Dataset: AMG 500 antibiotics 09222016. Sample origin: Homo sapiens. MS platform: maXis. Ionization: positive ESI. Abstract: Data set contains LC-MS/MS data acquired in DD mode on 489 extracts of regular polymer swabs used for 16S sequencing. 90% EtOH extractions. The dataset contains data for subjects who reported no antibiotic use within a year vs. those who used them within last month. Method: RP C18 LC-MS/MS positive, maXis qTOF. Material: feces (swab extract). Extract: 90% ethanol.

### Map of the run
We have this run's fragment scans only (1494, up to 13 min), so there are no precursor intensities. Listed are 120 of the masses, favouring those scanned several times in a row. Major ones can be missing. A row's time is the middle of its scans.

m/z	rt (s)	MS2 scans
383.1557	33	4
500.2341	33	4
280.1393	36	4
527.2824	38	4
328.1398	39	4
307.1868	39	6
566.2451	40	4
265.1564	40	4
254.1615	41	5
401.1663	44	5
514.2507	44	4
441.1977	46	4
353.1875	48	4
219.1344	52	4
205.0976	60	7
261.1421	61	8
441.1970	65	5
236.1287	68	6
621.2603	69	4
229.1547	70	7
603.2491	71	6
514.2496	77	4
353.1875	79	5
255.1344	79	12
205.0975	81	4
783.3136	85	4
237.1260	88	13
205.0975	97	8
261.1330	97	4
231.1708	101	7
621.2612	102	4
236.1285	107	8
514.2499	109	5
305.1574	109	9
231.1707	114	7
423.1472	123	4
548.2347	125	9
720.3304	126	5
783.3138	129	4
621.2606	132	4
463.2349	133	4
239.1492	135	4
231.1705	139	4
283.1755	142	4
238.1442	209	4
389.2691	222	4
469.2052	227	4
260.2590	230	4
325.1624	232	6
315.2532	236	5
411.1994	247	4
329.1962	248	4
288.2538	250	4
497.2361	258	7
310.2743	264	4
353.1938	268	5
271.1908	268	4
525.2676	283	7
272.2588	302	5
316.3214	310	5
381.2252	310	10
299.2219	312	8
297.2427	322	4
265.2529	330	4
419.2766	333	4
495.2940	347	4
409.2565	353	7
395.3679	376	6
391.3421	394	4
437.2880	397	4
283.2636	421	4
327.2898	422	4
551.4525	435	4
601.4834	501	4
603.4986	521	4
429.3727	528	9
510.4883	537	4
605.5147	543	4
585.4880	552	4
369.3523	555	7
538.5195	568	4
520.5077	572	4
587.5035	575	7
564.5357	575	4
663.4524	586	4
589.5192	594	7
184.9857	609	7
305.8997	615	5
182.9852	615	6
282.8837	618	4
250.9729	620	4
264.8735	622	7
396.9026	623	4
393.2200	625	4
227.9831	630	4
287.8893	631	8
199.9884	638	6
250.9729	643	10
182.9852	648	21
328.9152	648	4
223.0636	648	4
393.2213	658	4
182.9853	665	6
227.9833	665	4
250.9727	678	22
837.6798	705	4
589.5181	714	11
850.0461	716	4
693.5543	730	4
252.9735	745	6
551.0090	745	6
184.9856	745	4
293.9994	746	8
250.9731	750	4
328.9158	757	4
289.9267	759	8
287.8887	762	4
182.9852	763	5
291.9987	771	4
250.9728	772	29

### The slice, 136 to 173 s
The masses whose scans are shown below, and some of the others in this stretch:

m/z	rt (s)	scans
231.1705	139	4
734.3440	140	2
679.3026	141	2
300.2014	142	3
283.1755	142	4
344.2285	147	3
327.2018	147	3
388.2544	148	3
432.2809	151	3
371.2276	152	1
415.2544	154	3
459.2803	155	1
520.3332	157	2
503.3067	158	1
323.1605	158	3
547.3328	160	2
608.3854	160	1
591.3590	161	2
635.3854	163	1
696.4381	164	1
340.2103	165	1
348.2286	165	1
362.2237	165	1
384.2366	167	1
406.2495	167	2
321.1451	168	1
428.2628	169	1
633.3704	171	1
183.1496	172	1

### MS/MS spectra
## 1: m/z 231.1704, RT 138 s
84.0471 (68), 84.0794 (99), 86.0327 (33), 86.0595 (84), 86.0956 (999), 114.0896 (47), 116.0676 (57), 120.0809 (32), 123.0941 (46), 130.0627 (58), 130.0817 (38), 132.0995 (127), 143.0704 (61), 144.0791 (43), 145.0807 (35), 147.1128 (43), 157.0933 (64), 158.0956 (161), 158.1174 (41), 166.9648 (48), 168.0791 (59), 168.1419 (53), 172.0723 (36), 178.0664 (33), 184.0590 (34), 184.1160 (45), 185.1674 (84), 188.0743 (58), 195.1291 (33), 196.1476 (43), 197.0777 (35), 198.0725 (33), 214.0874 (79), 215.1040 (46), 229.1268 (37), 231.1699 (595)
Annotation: C11H23N2O3+; most likely C11H22N2O3 as [M+H]+. No structure assigned. Likely class: Carboxylic acids and derivatives.
Peaks: 231.1699: precursor; 158.1174: C8H16NO2+; 147.1128: C6H15N2O2+; 143.0704: C7H11O3+; 86.0956: C5H12N+; 86.0595: C4H8NO+

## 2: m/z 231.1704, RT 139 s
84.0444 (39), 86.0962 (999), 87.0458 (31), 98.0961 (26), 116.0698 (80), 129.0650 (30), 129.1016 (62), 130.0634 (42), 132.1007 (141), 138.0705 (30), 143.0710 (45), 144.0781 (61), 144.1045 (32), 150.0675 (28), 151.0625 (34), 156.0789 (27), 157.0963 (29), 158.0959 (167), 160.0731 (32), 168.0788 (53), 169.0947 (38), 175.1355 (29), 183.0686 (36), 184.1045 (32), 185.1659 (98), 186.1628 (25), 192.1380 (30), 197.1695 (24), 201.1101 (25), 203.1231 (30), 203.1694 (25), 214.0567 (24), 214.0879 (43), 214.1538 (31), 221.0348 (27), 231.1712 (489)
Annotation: C11H23N2O3+; most likely C11H22N2O3 as [M+H]+. No structure assigned.
Peaks: 231.1712: precursor; 132.1007: C6H14NO2+; 129.1016: C6H13N2O+; 116.0698: C5H10NO2+; 86.0962: C5H12N+

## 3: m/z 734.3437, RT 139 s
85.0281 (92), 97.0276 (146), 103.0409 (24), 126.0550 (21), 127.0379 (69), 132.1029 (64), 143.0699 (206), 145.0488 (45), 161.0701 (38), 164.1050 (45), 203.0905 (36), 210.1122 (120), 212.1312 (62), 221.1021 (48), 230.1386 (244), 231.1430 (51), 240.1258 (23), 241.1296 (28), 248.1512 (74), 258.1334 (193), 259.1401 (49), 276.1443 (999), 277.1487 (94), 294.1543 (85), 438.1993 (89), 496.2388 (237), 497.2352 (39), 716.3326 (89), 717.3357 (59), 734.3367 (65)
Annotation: Ion formula probably C30H56NO19+.
Peaks: 734.3367: precursor; 716.3326: C30H54NO18+; 496.2388: C21H38NO12+; 294.1543: C12H24NO7+; 276.1443: C12H22NO6+; 258.1334: C12H20NO5+; 230.1386: C11H20NO4+; 221.1021: C9H17O6+; 210.1122: C11H16NO3+; 145.0488: C6H9O4+; 143.0699: C7H11O3+; 127.0379: C6H7O3+; 97.0276: C5H5O2+; 85.0281: C4H5O2+

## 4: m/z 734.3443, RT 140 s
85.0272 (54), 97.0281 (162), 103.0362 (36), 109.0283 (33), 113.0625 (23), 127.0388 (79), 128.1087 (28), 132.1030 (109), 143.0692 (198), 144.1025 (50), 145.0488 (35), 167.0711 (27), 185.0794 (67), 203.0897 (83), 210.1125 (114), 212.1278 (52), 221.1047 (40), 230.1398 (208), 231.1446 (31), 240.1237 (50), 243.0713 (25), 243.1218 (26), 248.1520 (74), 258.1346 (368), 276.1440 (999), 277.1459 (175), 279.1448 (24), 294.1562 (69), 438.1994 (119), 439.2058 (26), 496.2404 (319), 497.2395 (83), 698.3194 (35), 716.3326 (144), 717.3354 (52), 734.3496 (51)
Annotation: Ion C34H50FN7O8P+; neutral C34H49FN7O8P, RDBE 14; structure open.
Peaks: 734.3496: precursor; 716.3326: C34H48FN7O7P+; 144.1025: C7H14NO2+; 127.0388: C6H7O3+; 97.0281: C5H5O2+

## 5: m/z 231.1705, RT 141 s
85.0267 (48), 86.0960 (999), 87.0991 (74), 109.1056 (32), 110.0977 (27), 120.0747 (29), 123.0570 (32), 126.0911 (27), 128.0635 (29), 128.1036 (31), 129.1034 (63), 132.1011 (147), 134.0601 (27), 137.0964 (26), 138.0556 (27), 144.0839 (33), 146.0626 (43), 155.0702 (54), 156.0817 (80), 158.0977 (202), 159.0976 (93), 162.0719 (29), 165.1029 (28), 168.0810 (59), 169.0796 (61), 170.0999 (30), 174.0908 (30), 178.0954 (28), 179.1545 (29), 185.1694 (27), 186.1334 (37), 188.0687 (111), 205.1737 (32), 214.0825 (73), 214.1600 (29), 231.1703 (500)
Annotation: C11H23N2O3+; most likely C11H22N2O3 as [M+H]+. No structure assigned.
Peaks: 231.1703: precursor; 132.1011: C6H14NO2+; 86.0960: C5H12N+

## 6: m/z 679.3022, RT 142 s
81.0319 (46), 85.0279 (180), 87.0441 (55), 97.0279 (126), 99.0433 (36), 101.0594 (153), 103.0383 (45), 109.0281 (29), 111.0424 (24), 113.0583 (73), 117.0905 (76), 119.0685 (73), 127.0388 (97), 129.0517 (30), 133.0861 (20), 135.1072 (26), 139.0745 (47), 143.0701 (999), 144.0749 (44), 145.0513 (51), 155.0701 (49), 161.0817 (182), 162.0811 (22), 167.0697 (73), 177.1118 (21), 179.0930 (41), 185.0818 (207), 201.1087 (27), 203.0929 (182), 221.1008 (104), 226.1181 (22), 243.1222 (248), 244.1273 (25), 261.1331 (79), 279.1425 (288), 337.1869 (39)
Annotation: Ion formula probably C27H51O19+.
Peaks: 279.1425: C12H23O7+; 261.1331: C12H21O6+; 243.1222: C12H19O5+; 221.1008: C9H17O6+; 167.0697: C9H11O3+; 155.0701: C8H11O3+; 143.0701: C7H11O3+; 139.0745: C8H11O2+; 127.0388: C6H7O3+; 117.0905: C6H13O2+; 103.0383: C4H7O3+; 101.0594: C5H9O2+; 97.0279: C5H5O2+; 87.0441: C4H7O2+; 85.0279: C4H5O2+

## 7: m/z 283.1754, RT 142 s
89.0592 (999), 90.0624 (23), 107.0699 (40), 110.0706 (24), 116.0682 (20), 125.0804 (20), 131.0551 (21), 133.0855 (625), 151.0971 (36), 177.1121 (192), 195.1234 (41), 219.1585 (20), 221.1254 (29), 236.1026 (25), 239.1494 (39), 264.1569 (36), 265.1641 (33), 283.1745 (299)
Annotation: [M+H]+ of C12H26O7. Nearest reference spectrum Hexaethylene glycol, OCCOCCOCCOCCOCCOCCO; the fit is partial, so an isomer is as likely.
Peaks: 283.1745: precursor; 177.1121: C8H17O4+; 133.0855: C6H13O3+; 89.0592: C4H9O2+

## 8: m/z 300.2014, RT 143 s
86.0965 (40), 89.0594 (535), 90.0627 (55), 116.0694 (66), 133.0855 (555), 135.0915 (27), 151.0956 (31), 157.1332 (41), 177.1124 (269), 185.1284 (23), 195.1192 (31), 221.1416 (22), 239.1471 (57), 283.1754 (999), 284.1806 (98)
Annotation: Appears at about the same time as scan 7, and together they fit one molecule, C12H26O7, as [M+H]+ there and [M+NH4]+ here. Likely Hexaethylene glycol, OCCOCCOCCOCCOCCOCCO (C12H26O7, [M+NH4]+). Likely class: Organooxygen compounds.
Ranked candidates for C12H26O7 [M+NH4]+: 0.80 Hexaethylene glycol, OCCOCCOCCOCCOCCOCCO; 0.20 none of these
Peaks: 283.1754: C12H27O7+; 133.0855: C6H13O3+ (*CCOCCOCCO); 89.0594: C4H9O2+ (*CCOCCO)

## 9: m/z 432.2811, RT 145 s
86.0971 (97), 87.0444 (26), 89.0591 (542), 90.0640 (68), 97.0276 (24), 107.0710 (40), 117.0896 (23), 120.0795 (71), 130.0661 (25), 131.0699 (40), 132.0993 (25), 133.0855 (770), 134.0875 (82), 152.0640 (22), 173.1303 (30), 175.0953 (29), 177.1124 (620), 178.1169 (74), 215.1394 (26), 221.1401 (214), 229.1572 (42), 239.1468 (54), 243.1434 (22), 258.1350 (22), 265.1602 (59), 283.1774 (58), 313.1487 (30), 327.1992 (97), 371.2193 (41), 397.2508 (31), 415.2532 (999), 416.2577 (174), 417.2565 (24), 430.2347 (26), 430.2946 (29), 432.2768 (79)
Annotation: Ion formula C18H42NO10+; adduct and structure open.
Peaks: 432.2768: precursor; 415.2532: C18H39O10+; 229.1572: C16H21O+; 221.1401: C13H19NO2+•; 177.1124: C8H17O4+; 133.0855: C6H13O3+; 131.0699: C6H11O3+; 89.0591: C4H9O2+

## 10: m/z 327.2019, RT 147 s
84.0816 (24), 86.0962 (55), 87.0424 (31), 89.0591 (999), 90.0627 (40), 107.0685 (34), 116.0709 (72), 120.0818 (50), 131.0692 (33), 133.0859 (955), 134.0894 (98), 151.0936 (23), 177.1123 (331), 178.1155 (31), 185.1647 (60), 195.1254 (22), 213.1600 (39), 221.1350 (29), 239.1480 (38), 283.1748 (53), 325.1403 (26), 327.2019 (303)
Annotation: heptaethylene glycol, OCCOCCOCCOCCOCCOCCOCCO or a close isomer (C14H30O8, [M+H]+).
Ranked candidates for C14H30O8 [M+H]+: 0.47 heptaethylene glycol, OCCOCCOCCOCCOCCOCCOCCO; 0.53 none of these
Peaks: 327.2019: precursor; 283.1748: C12H27O7+; 177.1123: C8H17O4+; 133.0859: C6H13O3+; 89.0591: C4H9O2+

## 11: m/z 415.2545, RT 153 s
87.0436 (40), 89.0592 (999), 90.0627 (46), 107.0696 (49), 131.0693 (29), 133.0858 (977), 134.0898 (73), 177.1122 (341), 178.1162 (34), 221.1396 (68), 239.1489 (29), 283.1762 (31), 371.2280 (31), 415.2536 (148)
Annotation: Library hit: Nonaethylene glycol; C18H38O10; [M+H]+; OCCOCCOCCOCCOCCOCCOCCOCCOCCO.
Peaks: 415.2536: precursor; 239.1489: C10H23O6+ (*OCCOCCOCCOCCOCCO); 177.1122: C8H17O4+ (*CCOCCOCCOCCO); 133.0858: C6H13O3+ (*CCOCCOCCO); 131.0693: C6H11O3+; 107.0696: C4H11O3+ (*OCCOCCO); 89.0592: C4H9O2+ (*CCOCCO); 87.0436: C4H7O2+

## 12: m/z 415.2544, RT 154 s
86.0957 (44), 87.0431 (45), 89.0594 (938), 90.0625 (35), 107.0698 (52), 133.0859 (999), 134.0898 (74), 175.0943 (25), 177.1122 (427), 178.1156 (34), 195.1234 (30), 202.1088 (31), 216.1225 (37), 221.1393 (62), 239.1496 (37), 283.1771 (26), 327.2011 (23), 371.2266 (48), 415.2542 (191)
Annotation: Putatively Nonaethylene glycol (C18H38O10, [M+H]+): C(COCCOCCOCCOCCOCCO)OCCOCCOCCO.
Peaks: 415.2542: precursor; 371.2266: C16H35O9+; 327.2011: C14H31O8+ (*OCCOCCOCCOCCOCCOCCOCCO); 177.1122: C8H17O4+ (*CCOCCOCCOCCO); 133.0859: C6H13O3+ (*CCOCCOCCO); 107.0698: C4H11O3+ (*OCCOCCO); 89.0594: C4H9O2+ (*CCOCCO); 87.0431: C4H7O2+

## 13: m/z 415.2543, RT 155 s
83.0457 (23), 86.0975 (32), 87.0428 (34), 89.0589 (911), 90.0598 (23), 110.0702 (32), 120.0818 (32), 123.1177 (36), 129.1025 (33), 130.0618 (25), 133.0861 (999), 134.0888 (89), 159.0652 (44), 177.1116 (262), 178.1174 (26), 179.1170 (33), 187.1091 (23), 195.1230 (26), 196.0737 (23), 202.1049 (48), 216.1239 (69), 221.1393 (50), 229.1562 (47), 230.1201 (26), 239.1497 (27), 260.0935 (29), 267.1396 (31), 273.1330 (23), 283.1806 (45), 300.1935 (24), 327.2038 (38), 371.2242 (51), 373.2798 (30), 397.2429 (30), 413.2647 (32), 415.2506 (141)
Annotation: Likely Nonaethylene glycol, OCCOCCOCCOCCOCCOCCOCCOCCOCCO (C18H38O10, [M+H]+). This scan alone may not settle the call.
Ranked candidates for C18H38O10 [M+H]+: 0.85 Nonaethylene glycol, OCCOCCOCCOCCOCCOCCOCCOCCOCCO; 0.15 none of these
Peaks: 415.2506: precursor; 177.1116: C8H17O4+ (*CCOCCOCCOCCO); 159.0652: C7H11O4+; 133.0861: C6H13O3+ (*CCOCCOCCO); 89.0589: C4H9O2+ (*CCOCCO)

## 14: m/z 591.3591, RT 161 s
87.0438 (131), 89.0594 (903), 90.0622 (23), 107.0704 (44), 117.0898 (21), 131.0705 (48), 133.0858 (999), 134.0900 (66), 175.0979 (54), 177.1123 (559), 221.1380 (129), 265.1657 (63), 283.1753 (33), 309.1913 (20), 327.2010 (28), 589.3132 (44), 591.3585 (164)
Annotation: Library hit: HO-PEG13-OH; C26H54O14; [M+H]+; OCCOCCOCCOCCOCCOCCOCCOCCOCCOCCOCCOCCOCCO.
Peaks: 591.3585: precursor; 221.1380: C10H21O5+ (*CCOCCOCCOCCOCCO); 177.1123: C8H17O4+ (*CCOCCOCCOCCO); 133.0858: C6H13O3+ (*CCOCCOCCO); 131.0705: C6H11O3+; 117.0898: C6H13O2+; 89.0594: C4H9O2+ (*CCOCCO); 87.0438: C4H7O2+

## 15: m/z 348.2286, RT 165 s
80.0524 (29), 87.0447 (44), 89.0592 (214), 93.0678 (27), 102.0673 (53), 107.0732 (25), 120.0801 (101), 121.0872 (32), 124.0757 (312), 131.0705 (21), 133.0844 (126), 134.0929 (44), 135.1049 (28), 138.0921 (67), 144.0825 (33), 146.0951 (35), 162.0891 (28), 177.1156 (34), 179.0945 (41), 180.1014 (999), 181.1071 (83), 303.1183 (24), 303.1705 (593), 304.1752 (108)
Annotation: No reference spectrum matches. Formula: undetermined. Mass differences fit C2H7N to 303.1705. By mass alone: 124.0757 C7H10NO+, 120.0801 C8H10N+, 89.0592 C4H9O2+.

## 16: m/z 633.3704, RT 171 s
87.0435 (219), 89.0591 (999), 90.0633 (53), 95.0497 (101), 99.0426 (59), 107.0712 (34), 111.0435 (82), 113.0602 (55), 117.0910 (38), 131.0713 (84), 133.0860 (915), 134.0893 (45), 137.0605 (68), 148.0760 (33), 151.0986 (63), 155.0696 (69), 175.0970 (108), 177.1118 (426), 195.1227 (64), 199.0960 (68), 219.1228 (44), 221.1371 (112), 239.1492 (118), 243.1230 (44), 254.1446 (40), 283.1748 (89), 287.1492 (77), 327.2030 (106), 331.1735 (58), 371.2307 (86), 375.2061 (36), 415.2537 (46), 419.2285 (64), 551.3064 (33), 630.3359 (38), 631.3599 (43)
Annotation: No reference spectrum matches. Formula: undetermined. By mass alone: 155.0696 C8H11O3+, 133.0860 C6H13O3+, 111.0435 C6H7O2+, 89.0591 C4H9O2+, 87.0435 C4H7O2+.

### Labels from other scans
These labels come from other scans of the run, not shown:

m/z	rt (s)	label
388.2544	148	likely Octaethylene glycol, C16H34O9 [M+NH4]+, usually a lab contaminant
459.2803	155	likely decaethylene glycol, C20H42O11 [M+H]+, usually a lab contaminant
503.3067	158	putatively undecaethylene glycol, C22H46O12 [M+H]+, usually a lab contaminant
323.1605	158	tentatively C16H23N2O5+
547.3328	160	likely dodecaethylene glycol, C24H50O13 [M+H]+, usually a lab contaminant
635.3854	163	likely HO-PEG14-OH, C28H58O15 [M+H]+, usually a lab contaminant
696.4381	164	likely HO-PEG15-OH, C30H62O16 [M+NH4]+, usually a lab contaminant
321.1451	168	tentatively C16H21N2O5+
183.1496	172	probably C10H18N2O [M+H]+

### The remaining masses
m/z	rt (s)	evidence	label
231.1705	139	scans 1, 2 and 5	probably C11H22N2O3 [M+H]+
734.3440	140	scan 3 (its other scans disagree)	tentatively C30H56NO19+
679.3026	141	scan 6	tentatively C27H51O19+
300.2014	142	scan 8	likely Hexaethylene glycol, C12H26O7 [M+NH4]+, usually a lab contaminant
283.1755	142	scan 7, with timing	probably [M+H]+ of the molecule that gives 300.2014 (likely Hexaethylene glycol), usually a lab contaminant
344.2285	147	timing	probably [M+NH4]+ of the molecule that gives 327.2018 (heptaethylene glycol or an isomer), usually a lab contaminant
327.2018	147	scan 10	heptaethylene glycol or an isomer, C14H30O8 [M+H]+, usually a lab contaminant
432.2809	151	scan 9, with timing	probably [M+NH4]+ of the molecule that gives 415.2544 (putatively Nonaethylene glycol), usually a lab contaminant
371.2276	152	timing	probably [M+H]+ of the molecule that gives 388.2544 (likely Octaethylene glycol), usually a lab contaminant
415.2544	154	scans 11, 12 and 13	putatively Nonaethylene glycol, C18H38O10 [M+H]+, usually a lab contaminant
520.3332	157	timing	probably [M+NH4]+ of the molecule that gives 503.3067 (putatively undecaethylene glycol), usually a lab contaminant
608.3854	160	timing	probably [M+NH4]+ of the molecule that gives 591.3590 (putatively HO-PEG13-OH), usually a lab contaminant
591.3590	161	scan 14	putatively HO-PEG13-OH, C26H54O14 [M+H]+, usually a lab contaminant
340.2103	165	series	likely an ethoxylated polymer, one of a series with steps of C2H4O
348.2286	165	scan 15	unknown
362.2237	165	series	likely an ethoxylated polymer, one of a series with steps of C2H4O
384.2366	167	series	likely an ethoxylated polymer, one of a series with steps of C2H4O
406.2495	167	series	likely an ethoxylated polymer, one of a series with steps of C2H4O
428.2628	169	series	likely an ethoxylated polymer, one of a series with steps of C2H4O
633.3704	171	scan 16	unknown

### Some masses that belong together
- At 142 s, 2 masses probably come from one molecule, likely Hexaethylene glycol (C12H26O7), usually a lab contaminant: 300.2014 [M+NH4]+ and 283.1755 [M+H]+.
- At 147 s, 2 masses probably come from one molecule, heptaethylene glycol or an isomer (C14H30O8), usually a lab contaminant: 327.2018 [M+H]+ and 344.2285 [M+NH4]+.
- At 148 s, 2 masses probably come from one molecule, likely Octaethylene glycol (C16H34O9), usually a lab contaminant: 388.2544 [M+NH4]+ and 371.2276 [M+H]+.
- At 154 s, 2 masses probably come from one molecule, putatively Nonaethylene glycol (C18H38O10), usually a lab contaminant: 415.2544 [M+H]+ and 432.2809 [M+NH4]+.
- At 158 s, 2 masses probably come from one molecule, putatively undecaethylene glycol (C22H46O12), usually a lab contaminant: 503.3067 [M+H]+ and 520.3332 [M+NH4]+.
- At 161 s, 2 masses probably come from one molecule, putatively HO-PEG13-OH (C26H54O14), usually a lab contaminant: 591.3590 [M+H]+ and 608.3854 [M+NH4]+.